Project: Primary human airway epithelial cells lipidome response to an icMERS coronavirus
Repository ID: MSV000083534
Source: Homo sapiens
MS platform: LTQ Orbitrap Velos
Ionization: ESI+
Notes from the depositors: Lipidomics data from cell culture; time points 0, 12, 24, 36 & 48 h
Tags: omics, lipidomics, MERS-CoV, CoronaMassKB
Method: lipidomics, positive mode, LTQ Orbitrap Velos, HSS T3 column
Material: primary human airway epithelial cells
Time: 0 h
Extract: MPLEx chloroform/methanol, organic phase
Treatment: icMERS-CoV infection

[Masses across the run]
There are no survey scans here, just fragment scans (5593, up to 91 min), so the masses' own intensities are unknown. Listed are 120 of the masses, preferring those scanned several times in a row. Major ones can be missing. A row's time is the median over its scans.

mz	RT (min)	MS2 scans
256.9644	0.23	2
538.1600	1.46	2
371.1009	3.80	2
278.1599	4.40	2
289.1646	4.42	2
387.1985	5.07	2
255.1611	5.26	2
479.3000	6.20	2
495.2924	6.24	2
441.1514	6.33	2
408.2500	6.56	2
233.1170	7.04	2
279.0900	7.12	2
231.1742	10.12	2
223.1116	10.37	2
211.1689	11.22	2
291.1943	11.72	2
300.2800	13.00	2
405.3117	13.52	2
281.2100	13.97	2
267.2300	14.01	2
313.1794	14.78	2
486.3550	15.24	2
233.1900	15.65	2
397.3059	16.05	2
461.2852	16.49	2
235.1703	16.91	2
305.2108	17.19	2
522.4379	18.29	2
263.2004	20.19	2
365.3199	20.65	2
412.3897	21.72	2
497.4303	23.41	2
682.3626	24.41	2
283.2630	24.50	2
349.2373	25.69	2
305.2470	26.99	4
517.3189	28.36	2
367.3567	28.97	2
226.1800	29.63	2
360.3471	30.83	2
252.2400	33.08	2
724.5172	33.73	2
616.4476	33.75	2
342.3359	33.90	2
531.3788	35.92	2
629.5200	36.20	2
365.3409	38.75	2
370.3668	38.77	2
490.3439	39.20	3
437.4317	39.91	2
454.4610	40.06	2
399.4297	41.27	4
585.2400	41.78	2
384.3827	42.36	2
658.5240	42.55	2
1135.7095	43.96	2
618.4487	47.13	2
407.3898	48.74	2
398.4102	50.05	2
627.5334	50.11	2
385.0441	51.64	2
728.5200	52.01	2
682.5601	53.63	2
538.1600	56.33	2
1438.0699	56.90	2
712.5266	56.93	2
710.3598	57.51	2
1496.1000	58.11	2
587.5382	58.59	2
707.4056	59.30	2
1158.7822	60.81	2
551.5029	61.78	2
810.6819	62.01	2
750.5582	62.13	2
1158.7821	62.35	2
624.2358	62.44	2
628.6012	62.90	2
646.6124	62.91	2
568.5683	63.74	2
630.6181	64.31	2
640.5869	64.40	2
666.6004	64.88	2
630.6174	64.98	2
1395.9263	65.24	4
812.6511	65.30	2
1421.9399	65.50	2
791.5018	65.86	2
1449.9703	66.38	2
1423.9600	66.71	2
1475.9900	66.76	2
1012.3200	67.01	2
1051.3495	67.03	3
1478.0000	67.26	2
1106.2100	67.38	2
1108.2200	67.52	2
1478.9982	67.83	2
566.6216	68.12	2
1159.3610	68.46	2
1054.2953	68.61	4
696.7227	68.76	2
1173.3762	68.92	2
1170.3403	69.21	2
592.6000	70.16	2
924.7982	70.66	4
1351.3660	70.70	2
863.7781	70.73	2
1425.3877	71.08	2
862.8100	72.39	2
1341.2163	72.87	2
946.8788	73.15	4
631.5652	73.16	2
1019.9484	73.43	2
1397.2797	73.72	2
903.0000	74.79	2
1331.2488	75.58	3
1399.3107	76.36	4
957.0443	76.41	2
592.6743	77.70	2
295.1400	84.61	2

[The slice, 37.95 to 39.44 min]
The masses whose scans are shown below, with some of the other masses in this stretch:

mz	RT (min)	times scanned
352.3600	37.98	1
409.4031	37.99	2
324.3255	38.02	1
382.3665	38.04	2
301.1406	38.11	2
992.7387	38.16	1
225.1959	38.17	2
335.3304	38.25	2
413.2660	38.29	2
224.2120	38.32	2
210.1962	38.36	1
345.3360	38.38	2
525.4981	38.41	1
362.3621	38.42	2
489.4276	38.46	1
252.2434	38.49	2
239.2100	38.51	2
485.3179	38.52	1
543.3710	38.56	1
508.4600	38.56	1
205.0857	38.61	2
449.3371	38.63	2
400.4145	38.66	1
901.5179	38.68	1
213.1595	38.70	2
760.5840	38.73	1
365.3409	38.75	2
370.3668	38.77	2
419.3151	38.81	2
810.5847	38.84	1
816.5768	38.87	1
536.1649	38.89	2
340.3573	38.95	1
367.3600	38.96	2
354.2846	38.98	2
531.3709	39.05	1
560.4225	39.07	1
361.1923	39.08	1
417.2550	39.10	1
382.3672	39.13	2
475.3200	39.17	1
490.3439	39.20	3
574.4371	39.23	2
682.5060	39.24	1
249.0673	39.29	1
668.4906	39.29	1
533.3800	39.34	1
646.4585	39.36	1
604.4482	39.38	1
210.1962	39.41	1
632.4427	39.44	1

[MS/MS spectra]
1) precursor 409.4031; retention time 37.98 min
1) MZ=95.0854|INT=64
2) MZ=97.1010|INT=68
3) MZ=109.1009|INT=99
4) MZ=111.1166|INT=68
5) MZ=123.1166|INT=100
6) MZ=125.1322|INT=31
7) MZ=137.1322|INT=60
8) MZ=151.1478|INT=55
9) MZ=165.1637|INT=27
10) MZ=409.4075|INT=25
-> Ion C27H53O2+, likely [M+H]+ of C27H52O2; structure open.
Assigned peaks:
95.0854 C7H11+
97.1010 C7H13+
109.1009 C8H13+
111.1166 C8H15+
123.1166 C9H15+
125.1322 C9H17+
137.1322 C10H17+
151.1478 C11H19+
165.1637 C12H21+
409.4075 C27H53O2+ precursor

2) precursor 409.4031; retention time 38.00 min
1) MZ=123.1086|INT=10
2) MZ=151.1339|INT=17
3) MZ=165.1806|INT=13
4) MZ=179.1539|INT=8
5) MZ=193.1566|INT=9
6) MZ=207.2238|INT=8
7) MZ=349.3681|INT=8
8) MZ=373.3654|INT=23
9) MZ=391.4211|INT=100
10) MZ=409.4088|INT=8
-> Ion formula C27H53O2+; adduct and structure open. A better scan would help confirm this. Some main peaks are unassigned, so the spectrum may be mixed.

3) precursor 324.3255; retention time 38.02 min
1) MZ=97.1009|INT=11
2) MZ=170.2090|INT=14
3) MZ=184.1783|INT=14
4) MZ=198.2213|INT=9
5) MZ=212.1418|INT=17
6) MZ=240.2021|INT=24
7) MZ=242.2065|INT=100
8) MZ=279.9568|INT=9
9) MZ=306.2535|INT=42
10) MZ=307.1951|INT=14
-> Small ions: 97.1009 C7H13+. Formula: undetermined. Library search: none.

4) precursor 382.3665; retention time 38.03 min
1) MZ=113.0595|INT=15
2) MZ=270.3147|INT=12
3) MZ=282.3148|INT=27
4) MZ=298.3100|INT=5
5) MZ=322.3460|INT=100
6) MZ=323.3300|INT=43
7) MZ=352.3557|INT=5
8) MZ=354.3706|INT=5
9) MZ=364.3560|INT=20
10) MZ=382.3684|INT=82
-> Ion C24H48NO2+, likely [M+H]+ of C24H47NO2; structure open.
Assigned peaks:
113.0595 C6H9O2+
270.3147 C18H40N+
282.3148 C19H40N+
298.3100 C19H40NO+ (C5H8O lost)
322.3460 C22H44N+ (C2H4O2 lost)
323.3300 C22H43O+ (C2H5NO lost)
352.3557 C23H46NO+ (CH2O lost)
364.3560 C24H46NO+ (H2O lost)
382.3684 C24H48NO2+ precursor

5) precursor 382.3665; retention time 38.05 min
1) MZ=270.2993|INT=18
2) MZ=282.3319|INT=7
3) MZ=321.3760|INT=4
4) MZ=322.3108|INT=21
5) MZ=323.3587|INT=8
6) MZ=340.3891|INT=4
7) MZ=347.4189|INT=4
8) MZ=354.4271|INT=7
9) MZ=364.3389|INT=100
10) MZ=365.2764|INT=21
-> Ion formula C24H48NO2+; adduct and structure open. A better scan would help confirm this. Some main peaks are unassigned, so the spectrum may be mixed.

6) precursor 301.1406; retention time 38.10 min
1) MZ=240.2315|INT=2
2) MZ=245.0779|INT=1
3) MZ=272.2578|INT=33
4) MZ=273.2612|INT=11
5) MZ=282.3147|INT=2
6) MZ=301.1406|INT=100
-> Best ion formula, uncertain: C16H22NaO4+.

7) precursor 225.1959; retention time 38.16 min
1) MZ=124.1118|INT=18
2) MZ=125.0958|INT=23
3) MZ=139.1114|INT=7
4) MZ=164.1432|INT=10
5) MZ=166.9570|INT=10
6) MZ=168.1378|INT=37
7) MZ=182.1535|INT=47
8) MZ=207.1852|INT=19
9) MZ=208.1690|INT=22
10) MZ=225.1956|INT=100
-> Ion C13H25N2O+, likely [M+H]+ of C13H24N2O; structure open.
Assigned peaks:
124.1118 C8H14N+
125.0958 C8H13O+
139.1114 C9H15O+ (C4H10N2 lost)
164.1432 C11H18N+ (C2H7NO lost)
168.1378 C10H18NO+ (C3H7N lost)
182.1535 C11H20NO+ (C2H5N lost)
207.1852 C13H23N2+ (H2O lost)
208.1690 C13H22NO+ (NH3 lost)
225.1956 C13H25N2O+ precursor

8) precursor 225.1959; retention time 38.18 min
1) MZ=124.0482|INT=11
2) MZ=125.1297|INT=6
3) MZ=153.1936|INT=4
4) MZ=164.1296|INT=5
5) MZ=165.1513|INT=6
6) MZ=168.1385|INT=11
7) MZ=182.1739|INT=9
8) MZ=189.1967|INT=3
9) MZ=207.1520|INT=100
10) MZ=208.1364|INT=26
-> Ion formula C13H25N2O+; adduct and structure open. A better scan would help confirm this. Some main peaks are unassigned, so the spectrum may be mixed.

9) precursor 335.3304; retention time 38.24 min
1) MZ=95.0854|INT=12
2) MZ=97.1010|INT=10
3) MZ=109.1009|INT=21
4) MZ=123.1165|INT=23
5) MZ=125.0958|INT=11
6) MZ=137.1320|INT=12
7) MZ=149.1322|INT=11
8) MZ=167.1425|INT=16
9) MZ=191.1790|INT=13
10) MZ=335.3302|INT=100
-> Level 3: related to the [M+H-H2O]+ ion of Lactobacillic acid, CCCCCCC1CC1CCCCCCCCCC(=O)O, with +C4H8 (+56.0626 Da). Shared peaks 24, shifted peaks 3. That gives C23H43O+. The formula is firmer than the structure.
Assigned peaks:
95.0854 C7H11+
97.1010 C7H13+
109.1009 C8H13+
123.1165 C9H15+
125.0958 C8H13O+
137.1320 C10H17+
149.1322 C11H17+
167.1425 C11H19O+
191.1790 C14H23+
335.3302 C23H43O+ precursor

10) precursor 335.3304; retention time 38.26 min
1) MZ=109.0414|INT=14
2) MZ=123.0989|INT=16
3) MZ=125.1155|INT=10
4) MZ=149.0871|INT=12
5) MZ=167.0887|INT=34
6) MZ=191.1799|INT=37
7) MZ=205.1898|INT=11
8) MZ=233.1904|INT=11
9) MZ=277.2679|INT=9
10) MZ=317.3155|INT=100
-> Best ion formula, uncertain: C23H43O+.

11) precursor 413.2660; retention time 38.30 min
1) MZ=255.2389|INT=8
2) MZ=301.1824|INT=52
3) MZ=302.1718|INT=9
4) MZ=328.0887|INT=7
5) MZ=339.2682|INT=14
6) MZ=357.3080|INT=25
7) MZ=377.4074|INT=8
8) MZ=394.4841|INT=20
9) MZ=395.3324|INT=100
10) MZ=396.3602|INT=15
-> Best ion formula, uncertain: C24H38NaO4+.

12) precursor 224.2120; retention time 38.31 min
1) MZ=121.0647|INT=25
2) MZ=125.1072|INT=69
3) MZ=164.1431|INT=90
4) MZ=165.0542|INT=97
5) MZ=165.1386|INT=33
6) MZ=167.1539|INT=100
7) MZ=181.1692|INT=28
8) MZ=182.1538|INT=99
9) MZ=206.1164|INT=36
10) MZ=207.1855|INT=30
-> Best ion formula, uncertain: C13H26N3+. The call may need more than this one scan.
Assigned peaks:
125.1072 C7H13N2+ (C6H13N lost)
164.1431 C11H18N+ (C2H8N2 lost)
165.1386 C10H17N2+ (C3H9N lost)
167.1539 C10H19N2+ (C3H7N lost)
181.1692 C11H21N2+ (C2H5N lost)
207.1855 C13H23N2+ (NH3 lost)

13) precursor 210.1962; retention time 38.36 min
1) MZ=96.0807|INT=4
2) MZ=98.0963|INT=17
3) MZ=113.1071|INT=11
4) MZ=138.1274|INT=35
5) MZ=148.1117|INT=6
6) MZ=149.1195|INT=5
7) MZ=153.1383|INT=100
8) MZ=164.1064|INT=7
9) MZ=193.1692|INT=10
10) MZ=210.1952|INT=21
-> Ion C12H24N3+, likely [M+H]+ of C12H23N3; structure open.
Assigned peaks:
96.0807 C6H10N+
98.0963 C6H12N+
113.1071 C6H13N2+ (C6H11N lost)
138.1274 C9H16N+ (C3H8N2 lost)
153.1383 C9H17N2+ (C3H7N lost)
193.1692 C12H21N2+ (NH3 lost)
210.1952 C12H24N3+ precursor

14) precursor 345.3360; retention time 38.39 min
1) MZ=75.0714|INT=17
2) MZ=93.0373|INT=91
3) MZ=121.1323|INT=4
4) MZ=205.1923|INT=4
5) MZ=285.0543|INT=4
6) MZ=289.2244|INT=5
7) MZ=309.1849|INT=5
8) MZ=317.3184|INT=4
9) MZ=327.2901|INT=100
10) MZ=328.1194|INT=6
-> Best ion formula, uncertain: C21H45O3+. Some main peaks are unassigned, so the spectrum may be mixed.

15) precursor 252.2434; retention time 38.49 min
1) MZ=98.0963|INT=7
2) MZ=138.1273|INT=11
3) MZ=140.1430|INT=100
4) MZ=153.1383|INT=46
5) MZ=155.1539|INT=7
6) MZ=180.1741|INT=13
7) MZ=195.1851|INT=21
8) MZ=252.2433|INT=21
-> Ion C15H30N3+, likely [M+H]+ of C15H29N3; structure open.
Assigned peaks:
98.0963 C6H12N+
138.1273 C9H16N+
140.1430 C9H18N+
153.1383 C9H17N2+ (C6H13N lost)
155.1539 C9H19N2+ (C6H11N lost)
180.1741 C12H22N+ (C3H8N2 lost)
195.1851 C12H23N2+ (C3H7N lost)
252.2433 C15H30N3+ precursor

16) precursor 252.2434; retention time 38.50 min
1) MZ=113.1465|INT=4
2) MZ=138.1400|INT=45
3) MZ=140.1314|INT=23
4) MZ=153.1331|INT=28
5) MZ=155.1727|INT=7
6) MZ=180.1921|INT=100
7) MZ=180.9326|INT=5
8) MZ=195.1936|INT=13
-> Ion formula C15H30N3+; adduct and structure open. A better scan would help confirm this. Some main peaks are unassigned, so the spectrum may be mixed.

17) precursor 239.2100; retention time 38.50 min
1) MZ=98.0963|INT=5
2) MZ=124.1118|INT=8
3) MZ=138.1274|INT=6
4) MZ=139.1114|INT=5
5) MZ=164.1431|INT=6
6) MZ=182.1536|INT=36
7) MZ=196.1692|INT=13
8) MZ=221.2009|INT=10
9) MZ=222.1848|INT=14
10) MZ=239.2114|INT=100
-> Ion C14H27N2O+, likely [M+H]+ of C14H26N2O; structure open.
Assigned peaks:
98.0963 C6H12N+
124.1118 C8H14N+
138.1274 C9H16N+
139.1114 C9H15O+
164.1431 C11H18N+ (C3H9NO lost)
182.1536 C11H20NO+ (C3H7N lost)
196.1692 C12H22NO+ (C2H5N lost)
221.2009 C14H25N2+ (H2O lost)
222.1848 C14H24NO+ (NH3 lost)
239.2114 C14H27N2O+ precursor

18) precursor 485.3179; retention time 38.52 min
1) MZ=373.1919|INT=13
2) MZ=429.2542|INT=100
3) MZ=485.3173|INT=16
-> Best ion formula, uncertain: C30H46O3P+. Likely class: Benzene and substituted derivatives.
Assigned peaks:
373.1919 C22H30O3P+
429.2542 C26H38O3P+ (C4H8 lost)
485.3173 C30H46O3P+ precursor

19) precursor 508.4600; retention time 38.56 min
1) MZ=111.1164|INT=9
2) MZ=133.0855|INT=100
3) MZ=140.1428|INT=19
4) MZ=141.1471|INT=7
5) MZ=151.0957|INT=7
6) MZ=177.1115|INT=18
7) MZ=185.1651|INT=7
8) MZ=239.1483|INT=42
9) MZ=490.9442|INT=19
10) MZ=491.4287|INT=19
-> Small ions: 140.1428 C9H18N+, 111.1164 C8H15+. Formula: undetermined. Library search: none.

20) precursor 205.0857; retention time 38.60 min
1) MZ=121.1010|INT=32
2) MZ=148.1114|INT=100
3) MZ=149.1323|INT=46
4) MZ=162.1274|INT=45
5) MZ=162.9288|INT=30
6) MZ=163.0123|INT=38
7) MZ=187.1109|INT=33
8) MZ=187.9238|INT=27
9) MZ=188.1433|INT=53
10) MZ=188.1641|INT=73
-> Best ion formula, uncertain: C12H13O3+. The call may need more than this one scan.

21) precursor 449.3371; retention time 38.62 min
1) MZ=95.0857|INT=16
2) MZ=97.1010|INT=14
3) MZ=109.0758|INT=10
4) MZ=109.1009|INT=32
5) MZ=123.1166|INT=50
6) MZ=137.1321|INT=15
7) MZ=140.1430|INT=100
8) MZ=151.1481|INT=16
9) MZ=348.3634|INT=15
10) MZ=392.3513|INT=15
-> Best ion formula, uncertain: C26H45N2O4+. A better scan would help confirm this.
Assigned peaks:
95.0857 C7H11+
97.1010 C7H13+
109.0758 C6H9N2+
109.1009 C8H13+
123.1166 C9H15+
137.1321 C10H17+
140.1430 C9H18N+
151.1481 C11H19+

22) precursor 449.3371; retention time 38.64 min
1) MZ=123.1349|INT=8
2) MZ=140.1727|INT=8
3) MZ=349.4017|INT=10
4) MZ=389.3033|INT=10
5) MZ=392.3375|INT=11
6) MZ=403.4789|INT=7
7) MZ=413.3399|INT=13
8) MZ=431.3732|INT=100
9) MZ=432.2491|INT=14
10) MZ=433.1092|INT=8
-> Best ion formula, uncertain: C26H45N2O4+. A better scan would help confirm this. Some main peaks are unassigned, so the spectrum may be mixed.

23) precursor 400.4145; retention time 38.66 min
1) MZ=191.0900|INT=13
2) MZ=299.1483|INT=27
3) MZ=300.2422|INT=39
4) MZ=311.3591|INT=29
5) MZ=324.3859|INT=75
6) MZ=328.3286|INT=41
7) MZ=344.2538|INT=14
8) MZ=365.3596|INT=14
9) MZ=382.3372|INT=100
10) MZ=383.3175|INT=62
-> Best ion formula, uncertain: C25H54NO2+.

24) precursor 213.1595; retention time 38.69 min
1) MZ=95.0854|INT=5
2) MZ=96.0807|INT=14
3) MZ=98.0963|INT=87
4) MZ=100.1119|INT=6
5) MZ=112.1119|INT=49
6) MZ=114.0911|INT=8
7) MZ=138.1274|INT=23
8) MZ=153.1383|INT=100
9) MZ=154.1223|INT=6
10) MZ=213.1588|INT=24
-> Ion C11H21N2O2+, likely [M+H]+ of C11H20N2O2; structure open.
Assigned peaks:
95.0854 C7H11+
96.0807 C6H10N+
98.0963 C6H12N+
100.1119 C6H14N+
112.1119 C7H14N+
114.0911 C6H12NO+ (C5H9NO lost)
138.1274 C9H16N+ (C2H5NO2 lost)
153.1383 C9H17N2+ (C2H4O2 lost)
154.1223 C9H16NO+ (C2H5NO lost)
213.1588 C11H21N2O2+ precursor

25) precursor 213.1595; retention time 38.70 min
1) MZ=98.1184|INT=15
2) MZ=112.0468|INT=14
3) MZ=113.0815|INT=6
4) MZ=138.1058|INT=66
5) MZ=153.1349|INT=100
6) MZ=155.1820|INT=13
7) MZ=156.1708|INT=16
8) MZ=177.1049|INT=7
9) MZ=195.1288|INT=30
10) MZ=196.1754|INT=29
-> Best ion formula, uncertain: C11H21N2O2+. Some main peaks are unassigned, so the spectrum may be mixed.

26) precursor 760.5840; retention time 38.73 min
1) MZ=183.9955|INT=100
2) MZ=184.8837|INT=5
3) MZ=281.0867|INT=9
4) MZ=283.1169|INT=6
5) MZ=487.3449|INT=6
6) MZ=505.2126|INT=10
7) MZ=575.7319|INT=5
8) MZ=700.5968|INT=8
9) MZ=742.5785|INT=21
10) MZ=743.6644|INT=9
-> Best ion formula, uncertain: C42H83NO8P+. A better scan would help confirm this.

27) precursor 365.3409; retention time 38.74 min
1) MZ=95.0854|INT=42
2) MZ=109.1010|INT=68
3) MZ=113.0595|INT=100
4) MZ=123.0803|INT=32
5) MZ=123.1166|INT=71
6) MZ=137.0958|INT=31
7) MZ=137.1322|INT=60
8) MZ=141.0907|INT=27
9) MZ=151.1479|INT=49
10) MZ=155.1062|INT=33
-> Ion formula C24H45O2+; adduct and structure open.
Assigned peaks:
95.0854 C7H11+
109.1010 C8H13+
113.0595 C6H9O2+
123.0803 C8H11O+
123.1166 C9H15+
137.0958 C9H13O+
137.1322 C10H17+
141.0907 C8H13O2+
151.1479 C11H19+
155.1062 C9H15O2+

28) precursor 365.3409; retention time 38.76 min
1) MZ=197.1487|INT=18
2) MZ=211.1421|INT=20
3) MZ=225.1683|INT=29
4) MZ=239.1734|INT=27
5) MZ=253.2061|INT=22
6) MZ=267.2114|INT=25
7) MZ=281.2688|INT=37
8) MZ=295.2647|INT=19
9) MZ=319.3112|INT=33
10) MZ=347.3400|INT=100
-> Ion formula C24H45O2+; adduct and structure open. A better scan would help confirm this. Some main peaks are unassigned, so the spectrum may be mixed.

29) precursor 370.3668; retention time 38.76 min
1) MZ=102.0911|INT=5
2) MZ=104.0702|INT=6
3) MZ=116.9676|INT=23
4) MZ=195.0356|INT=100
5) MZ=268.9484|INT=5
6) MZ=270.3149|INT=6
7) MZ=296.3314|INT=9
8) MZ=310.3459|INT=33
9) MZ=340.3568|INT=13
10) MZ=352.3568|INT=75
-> Best ion formula, uncertain: C23H48NO2+. A better scan would help confirm this.

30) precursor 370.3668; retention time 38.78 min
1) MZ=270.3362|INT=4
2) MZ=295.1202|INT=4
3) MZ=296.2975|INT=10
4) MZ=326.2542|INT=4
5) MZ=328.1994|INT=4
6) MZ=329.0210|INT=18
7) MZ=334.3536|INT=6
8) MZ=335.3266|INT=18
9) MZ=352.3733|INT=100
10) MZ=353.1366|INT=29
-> Best ion formula, uncertain: C23H48NO2+. Some main peaks are unassigned, so the spectrum may be mixed.

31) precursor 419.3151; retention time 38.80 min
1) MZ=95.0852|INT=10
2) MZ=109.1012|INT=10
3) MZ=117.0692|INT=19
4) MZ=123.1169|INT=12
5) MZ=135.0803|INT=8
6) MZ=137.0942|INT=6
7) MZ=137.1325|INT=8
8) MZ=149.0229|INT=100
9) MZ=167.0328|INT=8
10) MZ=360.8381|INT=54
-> Ion C26H43O4+, likely [M+H]+ of C26H42O4; structure open.
Assigned peaks:
95.0852 C7H11+
109.1012 C8H13+
117.0692 C9H9+
123.1169 C9H15+
135.0803 C9H11O+
137.1325 C10H17+
149.0229 C8H5O3+
167.0328 C8H7O4+

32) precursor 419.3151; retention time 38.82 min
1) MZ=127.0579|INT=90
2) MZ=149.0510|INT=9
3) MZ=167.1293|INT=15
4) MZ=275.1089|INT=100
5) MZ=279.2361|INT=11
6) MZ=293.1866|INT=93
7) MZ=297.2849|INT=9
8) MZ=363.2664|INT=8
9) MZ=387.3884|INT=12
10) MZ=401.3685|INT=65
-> Ion formula C26H43O4+; adduct and structure open. A better scan would help confirm this. Some main peaks are unassigned, so the spectrum may be mixed.

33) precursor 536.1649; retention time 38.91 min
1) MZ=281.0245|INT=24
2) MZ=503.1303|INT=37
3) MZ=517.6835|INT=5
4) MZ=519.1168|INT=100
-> Likely siloxane background ion. A better scan would help confirm this.

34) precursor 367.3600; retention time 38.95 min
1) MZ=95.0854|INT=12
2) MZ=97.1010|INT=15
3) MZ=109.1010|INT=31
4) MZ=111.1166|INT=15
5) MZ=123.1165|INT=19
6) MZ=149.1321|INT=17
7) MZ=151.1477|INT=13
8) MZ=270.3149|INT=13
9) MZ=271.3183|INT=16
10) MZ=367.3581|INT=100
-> Small ions: 151.1477 C11H19+, 149.1321 C11H17+, 123.1165 C9H15+, 111.1166 C8H15+, 109.1010 C8H13+, 97.1010 C7H13+, 95.0854 C7H11+. Formula: undetermined. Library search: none.

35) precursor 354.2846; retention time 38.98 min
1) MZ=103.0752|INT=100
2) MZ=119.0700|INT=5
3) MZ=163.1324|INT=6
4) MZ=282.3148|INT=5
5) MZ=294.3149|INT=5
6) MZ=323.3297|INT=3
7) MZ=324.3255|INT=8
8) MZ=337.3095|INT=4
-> Best ion formula, uncertain: C17H40NO6+.
Candidates for C17H36O6 [M+NH4]+, with the chance of each:
CCCCOCCOCCOCOCCOCCOCCCC (0.30)
something else (0.70)
Assigned peaks:
103.0752 C5H11O2+
119.0700 C5H11O3+
163.1324 C8H19O3+

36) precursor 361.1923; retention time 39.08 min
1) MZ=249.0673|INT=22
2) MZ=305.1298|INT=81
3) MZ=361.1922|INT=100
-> Best ion formula, uncertain: C21H30O3P+. Likely class: Benzene and substituted derivatives.
Candidates for C21H29O3P [M+H]+, with the chance of each:
CC(C)(C)c1ccc(OP(C)(=O)Oc2ccc(C(C)(C)C)cc2)cc1 (0.16)
CC(C)(C)c1ccccc1OP(C)(=O)Oc1ccccc1C(C)(C)C (in silico) (0.03)
something else (0.81)
Assigned peaks:
249.0673 C13H14O3P+
305.1298 C17H22O3P+ (C4H8 lost)
361.1922 C21H30O3P+ precursor

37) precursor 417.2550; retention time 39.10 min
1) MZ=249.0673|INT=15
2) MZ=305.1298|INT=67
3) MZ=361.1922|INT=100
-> Ion C25H38O3P+, likely [M+H]+ of C25H37O3P; structure open. Likely class: Benzene and substituted derivatives.
Candidates for C25H37O3P [M+H]+, with the chance of each:
CC(C)(C)c1ccc(OP(C)(=O)Oc2ccc(C(C)(C)C)cc2C(C)(C)C)cc1 (in silico) (0.08)
Cc1ccc(OP(O)Oc2ccc(C(C)(C)C)cc2C(C)(C)C)c(C(C)(C)C)c1 (0.05)
Cc1cc(C(C)(C)C)ccc1OP(O)Oc1ccc(C(C)(C)C)cc1C(C)(C)C (0.04)
something else (0.83)
Assigned peaks:
249.0673 C13H14O3P+
305.1298 C17H22O3P+
361.1922 C21H30O3P+ (C4H8 lost)

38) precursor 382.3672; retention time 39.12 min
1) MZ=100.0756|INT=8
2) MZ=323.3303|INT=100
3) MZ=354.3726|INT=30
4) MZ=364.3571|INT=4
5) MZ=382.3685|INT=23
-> Ion C24H48NO2+, likely [M+H]+ of C24H47NO2; structure open.
Assigned peaks:
100.0756 C5H10NO+
323.3303 C22H43O+ (C2H5NO lost)
354.3726 C23H48NO+ (CO lost)
364.3571 C24H46NO+ (H2O lost)
382.3685 C24H48NO2+ precursor

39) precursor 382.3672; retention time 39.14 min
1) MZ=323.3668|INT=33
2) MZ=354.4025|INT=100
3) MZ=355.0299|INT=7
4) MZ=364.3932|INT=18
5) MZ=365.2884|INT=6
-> Best ion formula, uncertain: C24H48NO2+. Some main peaks are unassigned, so the spectrum may be mixed.

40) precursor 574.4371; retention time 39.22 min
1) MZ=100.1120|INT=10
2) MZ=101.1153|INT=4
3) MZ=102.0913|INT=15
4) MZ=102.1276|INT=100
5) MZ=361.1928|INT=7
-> Small ions: 102.1276 C6H16N+, 102.0913 C5H12NO+, 100.1120 C6H14N+. Tentative formulas, best first: C35H61NO3P+, score 0.42. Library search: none.

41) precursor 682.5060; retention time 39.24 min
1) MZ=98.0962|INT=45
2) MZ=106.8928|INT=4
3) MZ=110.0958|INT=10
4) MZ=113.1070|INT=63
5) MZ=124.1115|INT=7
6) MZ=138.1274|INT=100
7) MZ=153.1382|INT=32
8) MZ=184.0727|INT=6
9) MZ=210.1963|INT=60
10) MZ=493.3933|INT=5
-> Small ions: 153.1382 C9H17N2+, 138.1274 C9H16N+, 124.1115 C8H14N+, 113.1070 C6H13N2+, 110.0958 C7H12N+, 98.0962 C6H12N+. Formula: undetermined. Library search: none.

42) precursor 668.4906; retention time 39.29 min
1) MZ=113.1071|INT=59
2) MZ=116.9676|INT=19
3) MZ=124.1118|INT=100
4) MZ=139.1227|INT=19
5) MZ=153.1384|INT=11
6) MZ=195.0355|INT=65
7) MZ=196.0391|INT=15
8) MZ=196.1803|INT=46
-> Small ions: 153.1384 C9H17N2+, 139.1227 C8H15N2+, 124.1118 C8H14N+, 113.1071 C6H13N2+. Formula: undetermined. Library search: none.

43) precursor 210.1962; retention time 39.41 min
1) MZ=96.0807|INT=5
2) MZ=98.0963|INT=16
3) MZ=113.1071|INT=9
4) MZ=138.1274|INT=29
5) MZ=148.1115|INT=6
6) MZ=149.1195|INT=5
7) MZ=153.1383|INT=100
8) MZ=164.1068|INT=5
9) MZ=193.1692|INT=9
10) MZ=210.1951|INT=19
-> Ion C12H24N3+, likely [M+H]+ of C12H23N3; structure open.
Assigned peaks:
96.0807 C6H10N+
98.0963 C6H12N+
113.1071 C6H13N2+ (C6H11N lost)
138.1274 C9H16N+ (C3H8N2 lost)
153.1383 C9H17N2+ (C3H7N lost)
193.1692 C12H21N2+ (NH3 lost)
210.1951 C12H24N3+ precursor

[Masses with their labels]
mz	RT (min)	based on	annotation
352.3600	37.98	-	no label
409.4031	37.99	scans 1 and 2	probably C27H52O2 [M+H]+
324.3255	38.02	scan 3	no label
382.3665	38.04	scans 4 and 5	probably C24H47NO2 [M+H]+
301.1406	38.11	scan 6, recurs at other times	tentatively C16H22NaO4+ (perhaps background, or a peak's tail)
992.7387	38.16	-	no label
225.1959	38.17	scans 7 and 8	probably C13H24N2O [M+H]+
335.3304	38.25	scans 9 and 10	C23H43O+
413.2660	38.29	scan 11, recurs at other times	tentatively C24H38NaO4+ (perhaps background, or a peak's tail)
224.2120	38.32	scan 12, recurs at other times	tentatively C13H26N3+ (perhaps background, or a peak's tail)
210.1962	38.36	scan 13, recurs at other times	probably C12H23N3 [M+H]+ (perhaps background, or a peak's tail)
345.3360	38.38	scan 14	tentatively C21H45O3+ (the spectrum may be mixed)
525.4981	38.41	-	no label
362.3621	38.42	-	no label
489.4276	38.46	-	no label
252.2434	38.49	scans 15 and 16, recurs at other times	probably C15H29N3 [M+H]+ (perhaps background, or a peak's tail)
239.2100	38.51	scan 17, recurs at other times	probably C14H26N2O [M+H]+ (perhaps background, or a peak's tail)
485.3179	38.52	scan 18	tentatively C30H46O3P+
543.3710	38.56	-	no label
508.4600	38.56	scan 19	no label
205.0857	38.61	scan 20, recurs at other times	tentatively C12H13O3+ (perhaps background, or a peak's tail)
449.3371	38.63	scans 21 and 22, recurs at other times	tentatively C26H45N2O4+ (perhaps background, or a peak's tail)
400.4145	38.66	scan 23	tentatively C25H54NO2+
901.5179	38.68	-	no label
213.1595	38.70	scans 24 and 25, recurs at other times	probably C11H20N2O2 [M+H]+ (perhaps background, or a peak's tail)
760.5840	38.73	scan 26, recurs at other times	tentatively C42H83NO8P+ (perhaps background, or a peak's tail)
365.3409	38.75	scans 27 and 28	C24H45O2+
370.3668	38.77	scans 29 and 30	tentatively C23H48NO2+
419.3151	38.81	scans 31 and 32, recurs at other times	probably C26H42O4 [M+H]+ (perhaps background, or a peak's tail)
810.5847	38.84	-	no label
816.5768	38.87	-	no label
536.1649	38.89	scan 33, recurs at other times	probably a siloxane background ion (perhaps background, or a peak's tail)
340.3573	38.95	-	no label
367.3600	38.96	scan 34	no label
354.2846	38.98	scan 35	tentatively C17H40NO6+
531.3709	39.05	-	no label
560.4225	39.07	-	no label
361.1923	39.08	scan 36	tentatively C21H30O3P+
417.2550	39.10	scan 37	probably C25H37O3P [M+H]+
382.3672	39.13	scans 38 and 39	probably C24H47NO2 [M+H]+
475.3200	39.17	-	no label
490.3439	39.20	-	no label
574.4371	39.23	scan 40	no label
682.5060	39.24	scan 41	no label
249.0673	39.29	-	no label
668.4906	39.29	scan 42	no label
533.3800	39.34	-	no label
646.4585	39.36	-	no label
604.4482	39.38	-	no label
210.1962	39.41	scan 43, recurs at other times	probably C12H23N3 [M+H]+ (perhaps background, or a peak's tail)
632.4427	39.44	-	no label